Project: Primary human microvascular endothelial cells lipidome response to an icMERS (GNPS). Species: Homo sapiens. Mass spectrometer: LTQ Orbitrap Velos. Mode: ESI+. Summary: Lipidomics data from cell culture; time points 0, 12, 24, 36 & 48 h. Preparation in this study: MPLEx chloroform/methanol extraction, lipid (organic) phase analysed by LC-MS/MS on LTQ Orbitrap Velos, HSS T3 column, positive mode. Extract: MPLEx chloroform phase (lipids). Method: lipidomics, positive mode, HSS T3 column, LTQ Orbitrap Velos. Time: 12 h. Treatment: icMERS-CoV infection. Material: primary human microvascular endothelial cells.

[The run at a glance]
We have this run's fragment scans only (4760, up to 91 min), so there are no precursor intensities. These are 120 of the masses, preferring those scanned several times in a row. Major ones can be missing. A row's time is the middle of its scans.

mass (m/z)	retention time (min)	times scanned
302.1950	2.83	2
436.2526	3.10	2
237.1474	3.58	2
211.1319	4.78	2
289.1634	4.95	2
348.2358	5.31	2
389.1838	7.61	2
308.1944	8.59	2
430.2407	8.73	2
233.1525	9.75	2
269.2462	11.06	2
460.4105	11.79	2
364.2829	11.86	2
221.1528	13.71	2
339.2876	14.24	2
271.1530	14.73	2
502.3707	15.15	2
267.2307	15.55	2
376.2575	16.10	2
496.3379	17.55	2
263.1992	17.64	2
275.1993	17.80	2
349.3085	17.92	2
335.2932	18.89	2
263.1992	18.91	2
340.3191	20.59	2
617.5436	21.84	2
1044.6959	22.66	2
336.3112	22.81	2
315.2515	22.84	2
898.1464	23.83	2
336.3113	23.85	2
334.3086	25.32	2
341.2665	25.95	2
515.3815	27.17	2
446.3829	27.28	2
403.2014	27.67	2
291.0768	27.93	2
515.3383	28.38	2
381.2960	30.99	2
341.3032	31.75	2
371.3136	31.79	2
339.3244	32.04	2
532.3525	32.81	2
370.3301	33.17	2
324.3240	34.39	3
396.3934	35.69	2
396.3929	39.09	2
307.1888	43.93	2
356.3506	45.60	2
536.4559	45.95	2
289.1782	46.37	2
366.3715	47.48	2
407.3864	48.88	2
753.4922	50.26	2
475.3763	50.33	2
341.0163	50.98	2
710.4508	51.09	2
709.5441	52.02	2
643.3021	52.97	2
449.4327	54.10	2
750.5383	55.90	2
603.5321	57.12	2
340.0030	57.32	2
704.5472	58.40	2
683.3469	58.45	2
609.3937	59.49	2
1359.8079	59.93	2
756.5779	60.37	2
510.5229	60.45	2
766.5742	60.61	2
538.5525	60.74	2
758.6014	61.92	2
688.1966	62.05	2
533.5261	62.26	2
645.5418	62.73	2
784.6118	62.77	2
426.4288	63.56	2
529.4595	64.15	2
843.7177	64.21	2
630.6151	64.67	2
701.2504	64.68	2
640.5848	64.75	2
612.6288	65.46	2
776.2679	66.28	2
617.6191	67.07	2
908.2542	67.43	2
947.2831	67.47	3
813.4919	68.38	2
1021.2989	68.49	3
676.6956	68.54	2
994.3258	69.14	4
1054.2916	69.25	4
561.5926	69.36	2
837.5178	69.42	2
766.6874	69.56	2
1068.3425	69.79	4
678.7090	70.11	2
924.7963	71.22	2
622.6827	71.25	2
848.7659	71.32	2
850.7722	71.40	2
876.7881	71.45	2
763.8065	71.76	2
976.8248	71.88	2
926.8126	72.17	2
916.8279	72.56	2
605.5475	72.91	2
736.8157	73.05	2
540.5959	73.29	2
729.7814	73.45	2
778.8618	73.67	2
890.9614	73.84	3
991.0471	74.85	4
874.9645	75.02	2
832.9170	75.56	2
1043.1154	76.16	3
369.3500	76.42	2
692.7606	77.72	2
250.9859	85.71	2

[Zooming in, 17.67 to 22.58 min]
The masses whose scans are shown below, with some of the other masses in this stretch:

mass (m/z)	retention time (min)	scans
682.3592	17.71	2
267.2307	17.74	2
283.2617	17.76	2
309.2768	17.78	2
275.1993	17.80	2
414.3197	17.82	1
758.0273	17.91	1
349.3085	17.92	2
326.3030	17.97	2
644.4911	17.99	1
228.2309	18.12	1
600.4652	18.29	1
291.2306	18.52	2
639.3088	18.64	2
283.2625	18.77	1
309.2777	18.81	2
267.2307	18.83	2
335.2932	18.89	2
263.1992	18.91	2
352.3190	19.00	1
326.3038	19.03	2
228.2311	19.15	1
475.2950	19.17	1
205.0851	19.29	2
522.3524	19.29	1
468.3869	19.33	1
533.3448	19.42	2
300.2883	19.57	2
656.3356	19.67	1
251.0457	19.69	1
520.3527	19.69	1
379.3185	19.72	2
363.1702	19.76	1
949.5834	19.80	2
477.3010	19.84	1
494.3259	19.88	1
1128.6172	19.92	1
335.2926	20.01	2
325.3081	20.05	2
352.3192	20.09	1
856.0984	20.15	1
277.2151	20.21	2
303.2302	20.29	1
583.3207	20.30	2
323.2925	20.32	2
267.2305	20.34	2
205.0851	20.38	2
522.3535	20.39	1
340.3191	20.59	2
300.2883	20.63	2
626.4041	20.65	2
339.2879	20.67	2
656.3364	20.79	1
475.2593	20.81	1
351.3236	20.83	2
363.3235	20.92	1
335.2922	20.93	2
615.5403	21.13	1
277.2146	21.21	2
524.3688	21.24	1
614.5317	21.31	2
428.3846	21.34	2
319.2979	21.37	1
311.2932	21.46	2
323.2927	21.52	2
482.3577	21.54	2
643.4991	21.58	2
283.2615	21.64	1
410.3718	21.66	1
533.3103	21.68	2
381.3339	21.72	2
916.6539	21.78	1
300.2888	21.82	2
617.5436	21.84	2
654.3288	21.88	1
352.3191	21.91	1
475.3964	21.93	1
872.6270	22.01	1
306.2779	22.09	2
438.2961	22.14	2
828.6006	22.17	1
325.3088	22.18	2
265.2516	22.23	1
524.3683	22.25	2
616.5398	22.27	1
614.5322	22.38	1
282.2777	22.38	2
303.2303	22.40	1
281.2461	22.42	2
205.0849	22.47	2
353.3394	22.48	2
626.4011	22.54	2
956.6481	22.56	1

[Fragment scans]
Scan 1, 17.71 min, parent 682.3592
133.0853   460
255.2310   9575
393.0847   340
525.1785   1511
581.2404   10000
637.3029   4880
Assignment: Mass differences fit C2H7N to 637.3029. Tentative formulas, best first: C31H56NO15+, score 0.46. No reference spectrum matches.

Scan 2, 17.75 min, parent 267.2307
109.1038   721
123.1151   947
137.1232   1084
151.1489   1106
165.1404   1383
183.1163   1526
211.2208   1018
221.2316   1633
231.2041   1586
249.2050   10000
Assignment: Ion formula C17H31O2+; adduct and structure open. A better scan would help confirm this. Much of the strong signal is not assigned to this ion.

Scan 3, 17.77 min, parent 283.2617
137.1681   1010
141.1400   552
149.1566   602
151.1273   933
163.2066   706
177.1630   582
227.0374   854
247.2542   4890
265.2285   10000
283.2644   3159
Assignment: Tentative composition C18H35O2+. Much of the strong signal is not assigned to this ion.

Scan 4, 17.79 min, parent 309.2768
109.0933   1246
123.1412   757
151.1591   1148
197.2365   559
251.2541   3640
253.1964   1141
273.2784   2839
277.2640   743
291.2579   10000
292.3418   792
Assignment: Tentative composition C20H37O2+. Much of the strong signal is not assigned to this ion.

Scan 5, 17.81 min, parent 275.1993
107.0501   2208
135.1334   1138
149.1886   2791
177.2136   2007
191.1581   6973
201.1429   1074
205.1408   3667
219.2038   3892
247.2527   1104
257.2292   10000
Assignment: Ion formula C18H27O2+; adduct and structure open. A better scan would help confirm this. Much of the strong signal is not assigned to this ion.

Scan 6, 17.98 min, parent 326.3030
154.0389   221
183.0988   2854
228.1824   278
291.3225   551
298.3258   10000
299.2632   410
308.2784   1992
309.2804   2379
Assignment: Ion formula C20H40NO2+; adduct and structure open. A better scan would help confirm this. Much of the strong signal is not assigned to this ion.

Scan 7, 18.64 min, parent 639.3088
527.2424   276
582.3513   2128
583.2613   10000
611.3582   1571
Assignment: Tentative formulas, best first: C34H48NaO10+, score 0.13. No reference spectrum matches.

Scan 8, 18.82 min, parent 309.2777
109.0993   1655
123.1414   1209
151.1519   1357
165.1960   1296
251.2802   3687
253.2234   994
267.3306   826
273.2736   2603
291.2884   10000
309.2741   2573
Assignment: Tentative composition C20H37O2+. Much of the strong signal is not assigned to this ion.

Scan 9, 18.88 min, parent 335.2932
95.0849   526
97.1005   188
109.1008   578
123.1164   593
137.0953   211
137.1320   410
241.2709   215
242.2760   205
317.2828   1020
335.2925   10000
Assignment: A weak lead: FA 22:3, C22H38O2, [M+H]+.
Assigned peaks: 335.2925 = precursor | 317.2828 = C22H37O+ (loss of H2O) | 137.1320 = C10H17+ (loss of C12H22O2) | 137.0953 = C9H13O+ (loss of C13H26O) | 123.1164 = C9H15+ | 109.1008 = C8H13+ | 97.1005 = C7H13+ | 95.0849 = C7H11+

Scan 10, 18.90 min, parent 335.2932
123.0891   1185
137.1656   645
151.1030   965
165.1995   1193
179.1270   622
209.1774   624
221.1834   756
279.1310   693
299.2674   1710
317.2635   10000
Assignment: Tentative composition C22H39O2+. A better scan would help confirm this.

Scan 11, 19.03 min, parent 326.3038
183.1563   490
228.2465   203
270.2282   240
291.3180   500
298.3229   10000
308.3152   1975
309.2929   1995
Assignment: Ion formula C20H40NO2+; adduct and structure open. A better scan would help confirm this. Much of the strong signal is not assigned to this ion.

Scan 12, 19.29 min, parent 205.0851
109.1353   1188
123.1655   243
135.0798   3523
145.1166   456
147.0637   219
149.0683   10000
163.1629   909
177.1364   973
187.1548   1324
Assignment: Tentative composition C12H13O3+. A better scan would help confirm this. Much of the strong signal is not assigned to this ion.

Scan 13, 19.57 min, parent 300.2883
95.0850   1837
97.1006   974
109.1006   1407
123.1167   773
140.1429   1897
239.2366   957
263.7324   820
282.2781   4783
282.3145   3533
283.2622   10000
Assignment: Mass differences fit NH3 to 283.2622, H2O to 282.2781. Fragments with one fitting formula: 140.1429 C9H18N+, 97.1006 C7H13+, 95.0850 C7H11+. No confident formula. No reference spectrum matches.

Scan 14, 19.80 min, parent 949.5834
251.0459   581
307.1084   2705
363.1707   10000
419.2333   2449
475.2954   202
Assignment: Tentative composition C56H87O8P2+.
Assigned peaks: 363.1707 = C20H28O4P+ | 307.1084 = C16H20O4P+ | 251.0459 = C12H12O4P+

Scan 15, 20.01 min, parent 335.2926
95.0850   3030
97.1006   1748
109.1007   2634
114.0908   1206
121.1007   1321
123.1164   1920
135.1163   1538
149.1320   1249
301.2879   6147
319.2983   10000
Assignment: Likely formula C22H38O2 ([M+H]+, ion C22H39O2+).

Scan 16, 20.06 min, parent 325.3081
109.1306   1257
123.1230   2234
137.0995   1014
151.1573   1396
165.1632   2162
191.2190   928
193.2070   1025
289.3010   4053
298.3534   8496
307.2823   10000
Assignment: Ion formula C21H41O2+; adduct and structure open. A better scan would help confirm this. Much of the strong signal is not assigned to this ion.

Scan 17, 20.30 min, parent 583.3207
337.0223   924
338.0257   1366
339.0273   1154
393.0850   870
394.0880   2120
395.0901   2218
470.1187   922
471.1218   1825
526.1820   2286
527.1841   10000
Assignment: Ion formula C32H48NaO8+; adduct and structure open. A better scan would help confirm this. Much of the strong signal is not assigned to this ion.

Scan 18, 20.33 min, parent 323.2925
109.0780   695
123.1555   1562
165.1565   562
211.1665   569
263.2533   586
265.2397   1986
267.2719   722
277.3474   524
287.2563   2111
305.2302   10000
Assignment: Tentative composition C21H39O2+. A better scan would help confirm this. Much of the strong signal is not assigned to this ion.

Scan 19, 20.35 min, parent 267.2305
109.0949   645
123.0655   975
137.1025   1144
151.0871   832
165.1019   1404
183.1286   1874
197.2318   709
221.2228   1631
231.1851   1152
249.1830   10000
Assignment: Ion formula C17H31O2+; adduct and structure open. A better scan would help confirm this. Much of the strong signal is not assigned to this ion.

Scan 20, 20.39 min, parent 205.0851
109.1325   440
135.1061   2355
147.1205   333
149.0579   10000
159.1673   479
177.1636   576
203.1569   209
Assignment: Tentative composition C12H13O3+. A better scan would help confirm this. Much of the strong signal is not assigned to this ion.

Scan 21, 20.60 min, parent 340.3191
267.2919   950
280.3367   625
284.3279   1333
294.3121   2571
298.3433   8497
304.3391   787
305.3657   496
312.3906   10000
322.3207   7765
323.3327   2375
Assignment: Tentative composition C21H42NO2+.

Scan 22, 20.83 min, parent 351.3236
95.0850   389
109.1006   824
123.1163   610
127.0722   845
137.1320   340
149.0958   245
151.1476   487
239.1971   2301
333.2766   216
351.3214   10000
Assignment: Fragments with one fitting formula: 151.1476 C11H19+, 149.0958 C10H13O+, 137.1320 C10H17+, 123.1163 C9H15+, 109.1006 C8H13+, 95.0850 C7H11+. No confident formula. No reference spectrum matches.

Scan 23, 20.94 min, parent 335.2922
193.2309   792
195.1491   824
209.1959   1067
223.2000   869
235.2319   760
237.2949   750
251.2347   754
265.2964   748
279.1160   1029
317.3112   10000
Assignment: Ion formula C22H39O2+; adduct and structure open. A better scan would help confirm this. Much of the strong signal is not assigned to this ion.

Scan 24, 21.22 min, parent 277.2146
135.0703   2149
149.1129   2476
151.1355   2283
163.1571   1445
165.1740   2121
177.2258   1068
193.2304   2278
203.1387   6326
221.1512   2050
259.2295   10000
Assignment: Ion formula C18H29O2+; adduct and structure open. A better scan would help confirm this. Much of the strong signal is not assigned to this ion.

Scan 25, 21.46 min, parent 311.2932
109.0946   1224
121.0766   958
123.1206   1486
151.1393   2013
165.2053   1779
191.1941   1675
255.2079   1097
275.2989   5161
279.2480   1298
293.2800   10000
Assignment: Likely formula C20H38O2 ([M+H]+, ion C20H39O2+). Much of the strong signal is not assigned to this ion.

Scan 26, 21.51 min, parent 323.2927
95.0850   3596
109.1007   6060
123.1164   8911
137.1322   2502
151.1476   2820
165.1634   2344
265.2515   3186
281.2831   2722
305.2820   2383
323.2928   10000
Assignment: Ion formula C21H39O2+; adduct and structure open. A better scan would help confirm this.
Assigned peaks: 323.2928 = precursor | 305.2820 = C21H37O+ (loss of H2O) | 281.2831 = C19H37O+ (loss of C2H2O) | 265.2515 = C18H33O+ (loss of C3H6O) | 165.1634 = C12H21+ (loss of C9H18O2) | 151.1476 = C11H19+ (loss of C10H20O2) | 137.1322 = C10H17+ (loss of C11H22O2) | 123.1164 = C9H15+ | 109.1007 = C8H13+ | 95.0850 = C7H11+

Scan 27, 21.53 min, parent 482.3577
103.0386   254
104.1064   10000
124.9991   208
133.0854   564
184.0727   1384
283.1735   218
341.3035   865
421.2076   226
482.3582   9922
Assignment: A weak lead: LPC O-16:0, C24H52NO6P, [M+H]+.
Assigned peaks: 482.3582 = precursor | 341.3035 = C21H41O3+ | 184.0727 = C5H15NO4P+ | 104.1064 = C5H14NO+

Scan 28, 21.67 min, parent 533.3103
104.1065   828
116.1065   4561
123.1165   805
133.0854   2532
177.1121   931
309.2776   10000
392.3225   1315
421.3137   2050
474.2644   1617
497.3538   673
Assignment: Fragments with one fitting formula: 123.1165 C9H15+, 104.1065 C5H14NO+. No confident formula. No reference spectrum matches.

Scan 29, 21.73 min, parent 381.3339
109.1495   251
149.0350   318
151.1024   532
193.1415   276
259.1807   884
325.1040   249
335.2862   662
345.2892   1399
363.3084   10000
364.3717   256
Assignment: Ion formula C24H45O3+; adduct and structure open. A better scan would help confirm this. Much of the strong signal is not assigned to this ion.

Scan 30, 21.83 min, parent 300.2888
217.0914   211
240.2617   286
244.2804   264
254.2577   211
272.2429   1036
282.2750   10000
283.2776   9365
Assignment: Ion formula C18H38NO2+; adduct and structure open.

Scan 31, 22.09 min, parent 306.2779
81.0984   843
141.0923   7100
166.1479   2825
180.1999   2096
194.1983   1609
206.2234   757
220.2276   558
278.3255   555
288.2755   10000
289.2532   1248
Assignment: Ion formula C20H36NO+; adduct and structure open. A better scan would help confirm this. Much of the strong signal is not assigned to this ion.

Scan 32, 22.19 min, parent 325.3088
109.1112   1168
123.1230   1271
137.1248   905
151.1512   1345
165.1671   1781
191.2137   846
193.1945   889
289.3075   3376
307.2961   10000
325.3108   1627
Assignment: Ion formula C21H41O2+; adduct and structure open. A better scan would help confirm this.

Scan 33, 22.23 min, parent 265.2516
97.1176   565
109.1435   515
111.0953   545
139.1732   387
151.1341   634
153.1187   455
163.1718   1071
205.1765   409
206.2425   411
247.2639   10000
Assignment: Tentative composition C18H33O+. Another ion of the same compound would help confirm this. Much of the strong signal is not assigned to this ion.

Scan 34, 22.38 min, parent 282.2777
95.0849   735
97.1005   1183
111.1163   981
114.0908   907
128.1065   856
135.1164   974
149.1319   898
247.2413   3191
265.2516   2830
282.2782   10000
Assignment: A weak lead: FA 18:1 amide, C18H35NO, [M+H]+.
Assigned peaks: 282.2782 = precursor | 265.2516 = C18H33O+ (loss of NH3) | 247.2413 = C18H31+ (loss of H2O + NH3) | 149.1319 = C11H17+ | 135.1164 = C10H15+ | 128.1065 = C7H14NO+ (loss of C11H22) | 114.0908 = C6H12NO+ (loss of C12H24) | 111.1163 = C8H15+ (loss of C10H21NO) | 97.1005 = C7H13+ (loss of C11H23NO) | 95.0849 = C7H11+ (loss of C11H25NO)

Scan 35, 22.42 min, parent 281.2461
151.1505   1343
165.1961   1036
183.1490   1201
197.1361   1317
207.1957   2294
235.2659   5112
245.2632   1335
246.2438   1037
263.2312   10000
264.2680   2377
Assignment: Tentative composition C18H33O2+. Much of the strong signal is not assigned to this ion.

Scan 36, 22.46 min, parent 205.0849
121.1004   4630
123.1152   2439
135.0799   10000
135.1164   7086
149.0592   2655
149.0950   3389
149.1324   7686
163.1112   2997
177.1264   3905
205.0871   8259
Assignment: Tentative composition C12H13O3+.

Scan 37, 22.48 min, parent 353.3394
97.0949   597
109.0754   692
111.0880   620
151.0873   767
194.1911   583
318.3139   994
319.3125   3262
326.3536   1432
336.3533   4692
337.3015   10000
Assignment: Tentative composition C23H45O2+. A better scan would help confirm this. Much of the strong signal is not assigned to this ion.

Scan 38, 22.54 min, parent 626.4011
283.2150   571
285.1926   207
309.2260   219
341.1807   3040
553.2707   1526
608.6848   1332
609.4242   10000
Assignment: Ion formula C37H56NO7+; adduct and structure open. A better scan would help confirm this. Much of the strong signal is not assigned to this ion.

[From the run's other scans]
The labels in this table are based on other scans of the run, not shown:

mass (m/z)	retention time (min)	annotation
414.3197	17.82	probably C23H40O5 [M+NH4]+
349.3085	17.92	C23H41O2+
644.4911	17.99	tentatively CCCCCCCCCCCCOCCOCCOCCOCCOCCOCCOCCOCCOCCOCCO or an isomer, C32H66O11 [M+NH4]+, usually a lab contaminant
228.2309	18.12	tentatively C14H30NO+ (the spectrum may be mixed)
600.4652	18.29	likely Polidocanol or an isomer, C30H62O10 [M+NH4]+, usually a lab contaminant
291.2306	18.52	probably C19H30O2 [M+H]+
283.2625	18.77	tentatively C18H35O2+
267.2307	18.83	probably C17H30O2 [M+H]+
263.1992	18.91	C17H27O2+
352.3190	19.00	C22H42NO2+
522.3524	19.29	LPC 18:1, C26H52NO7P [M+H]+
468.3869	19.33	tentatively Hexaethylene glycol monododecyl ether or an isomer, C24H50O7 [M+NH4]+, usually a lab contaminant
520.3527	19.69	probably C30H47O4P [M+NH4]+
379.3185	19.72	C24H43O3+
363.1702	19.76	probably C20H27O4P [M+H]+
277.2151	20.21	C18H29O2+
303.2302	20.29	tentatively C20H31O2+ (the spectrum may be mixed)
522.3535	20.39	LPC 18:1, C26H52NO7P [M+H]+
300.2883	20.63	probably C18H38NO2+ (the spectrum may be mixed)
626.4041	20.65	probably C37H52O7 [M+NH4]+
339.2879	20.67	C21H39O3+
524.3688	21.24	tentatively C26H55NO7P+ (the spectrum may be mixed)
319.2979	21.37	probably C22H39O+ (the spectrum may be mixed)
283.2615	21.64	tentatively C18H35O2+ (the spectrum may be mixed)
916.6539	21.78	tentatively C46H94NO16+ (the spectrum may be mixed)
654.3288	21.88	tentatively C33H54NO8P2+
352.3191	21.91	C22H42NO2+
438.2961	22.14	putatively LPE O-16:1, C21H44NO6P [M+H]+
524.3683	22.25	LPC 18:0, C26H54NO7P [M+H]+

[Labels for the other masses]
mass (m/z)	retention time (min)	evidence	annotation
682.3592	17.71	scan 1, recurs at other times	no label (perhaps background, or a peak's tail)
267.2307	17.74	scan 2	probably C17H31O2+ (the spectrum may be mixed)
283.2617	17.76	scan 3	tentatively C18H35O2+ (the spectrum may be mixed)
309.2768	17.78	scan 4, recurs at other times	tentatively C20H37O2+ (the spectrum may be mixed) (perhaps background, or a peak's tail)
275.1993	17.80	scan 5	probably C18H27O2+ (the spectrum may be mixed)
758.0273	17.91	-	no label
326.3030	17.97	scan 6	probably C20H40NO2+ (the spectrum may be mixed)
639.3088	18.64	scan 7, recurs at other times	no label (perhaps background, or a peak's tail)
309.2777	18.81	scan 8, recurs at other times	tentatively C20H37O2+ (the spectrum may be mixed) (perhaps background, or a peak's tail)
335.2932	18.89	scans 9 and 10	tentatively FA 22:3, C22H38O2 [M+H]+
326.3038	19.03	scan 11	probably C20H40NO2+ (the spectrum may be mixed)
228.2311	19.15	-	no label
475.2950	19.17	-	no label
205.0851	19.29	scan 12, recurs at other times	tentatively C12H13O3+ (the spectrum may be mixed) (perhaps background, or a peak's tail)
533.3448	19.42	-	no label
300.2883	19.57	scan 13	no label
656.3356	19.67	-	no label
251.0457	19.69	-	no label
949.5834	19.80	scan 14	tentatively C56H87O8P2+
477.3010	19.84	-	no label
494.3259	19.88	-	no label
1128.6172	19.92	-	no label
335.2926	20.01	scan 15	probably C22H38O2 [M+H]+
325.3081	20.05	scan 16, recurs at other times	probably C21H41O2+ (the spectrum may be mixed) (perhaps background, or a peak's tail)
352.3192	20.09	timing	probably [M+NH4]+ of the molecule that gives 335.2926 (C22H38O2)
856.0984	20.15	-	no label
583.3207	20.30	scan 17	probably C32H48NaO8+ (the spectrum may be mixed)
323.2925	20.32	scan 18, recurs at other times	tentatively C21H39O2+ (the spectrum may be mixed) (perhaps background, or a peak's tail)
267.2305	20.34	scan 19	probably C17H31O2+ (the spectrum may be mixed)
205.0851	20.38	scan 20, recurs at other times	tentatively C12H13O3+ (the spectrum may be mixed) (perhaps background, or a peak's tail)
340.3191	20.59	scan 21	tentatively C21H42NO2+
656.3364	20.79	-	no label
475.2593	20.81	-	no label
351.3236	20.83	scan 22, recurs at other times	no label (perhaps background, or a peak's tail)
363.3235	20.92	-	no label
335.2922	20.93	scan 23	probably C22H39O2+ (the spectrum may be mixed)
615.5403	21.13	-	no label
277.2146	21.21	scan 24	probably C18H29O2+ (the spectrum may be mixed)
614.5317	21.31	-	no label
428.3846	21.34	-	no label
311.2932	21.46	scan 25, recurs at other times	probably C20H38O2 [M+H]+ (the spectrum may be mixed) (perhaps background, or a peak's tail)
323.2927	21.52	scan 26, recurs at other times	probably C21H39O2+ (perhaps background, or a peak's tail)
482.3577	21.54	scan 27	tentatively LPC O-16:0, C24H52NO6P [M+H]+
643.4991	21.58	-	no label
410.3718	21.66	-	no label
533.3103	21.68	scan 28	no label
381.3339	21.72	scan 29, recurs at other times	probably C24H45O3+ (the spectrum may be mixed) (perhaps background, or a peak's tail)
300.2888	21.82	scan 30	probably C18H38NO2+
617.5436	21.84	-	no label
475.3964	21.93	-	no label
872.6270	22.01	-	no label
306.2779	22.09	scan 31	probably C20H36NO+ (the spectrum may be mixed)
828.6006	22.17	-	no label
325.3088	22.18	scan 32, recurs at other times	probably C21H41O2+ (perhaps background, or a peak's tail)
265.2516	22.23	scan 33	tentatively C18H33O+ (the spectrum may be mixed)
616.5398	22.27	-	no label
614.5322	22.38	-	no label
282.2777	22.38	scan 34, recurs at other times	tentatively FA 18:1 amide, C18H35NO [M+H]+, usually a lab contaminant (perhaps background, or a peak's tail)
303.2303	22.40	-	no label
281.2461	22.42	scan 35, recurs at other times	tentatively C18H33O2+ (the spectrum may be mixed) (perhaps background, or a peak's tail)
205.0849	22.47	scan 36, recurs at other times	tentatively C12H13O3+ (perhaps background, or a peak's tail)
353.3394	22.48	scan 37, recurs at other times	tentatively C23H45O2+ (the spectrum may be mixed) (perhaps background, or a peak's tail)
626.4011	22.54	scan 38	probably C37H56NO7+ (the spectrum may be mixed)
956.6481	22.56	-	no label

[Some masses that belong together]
- At 20.01 min, 2 masses probably come from one molecule, C22H38O2: 335.2926 [M+H]+ and 352.3192 [M+NH4]+.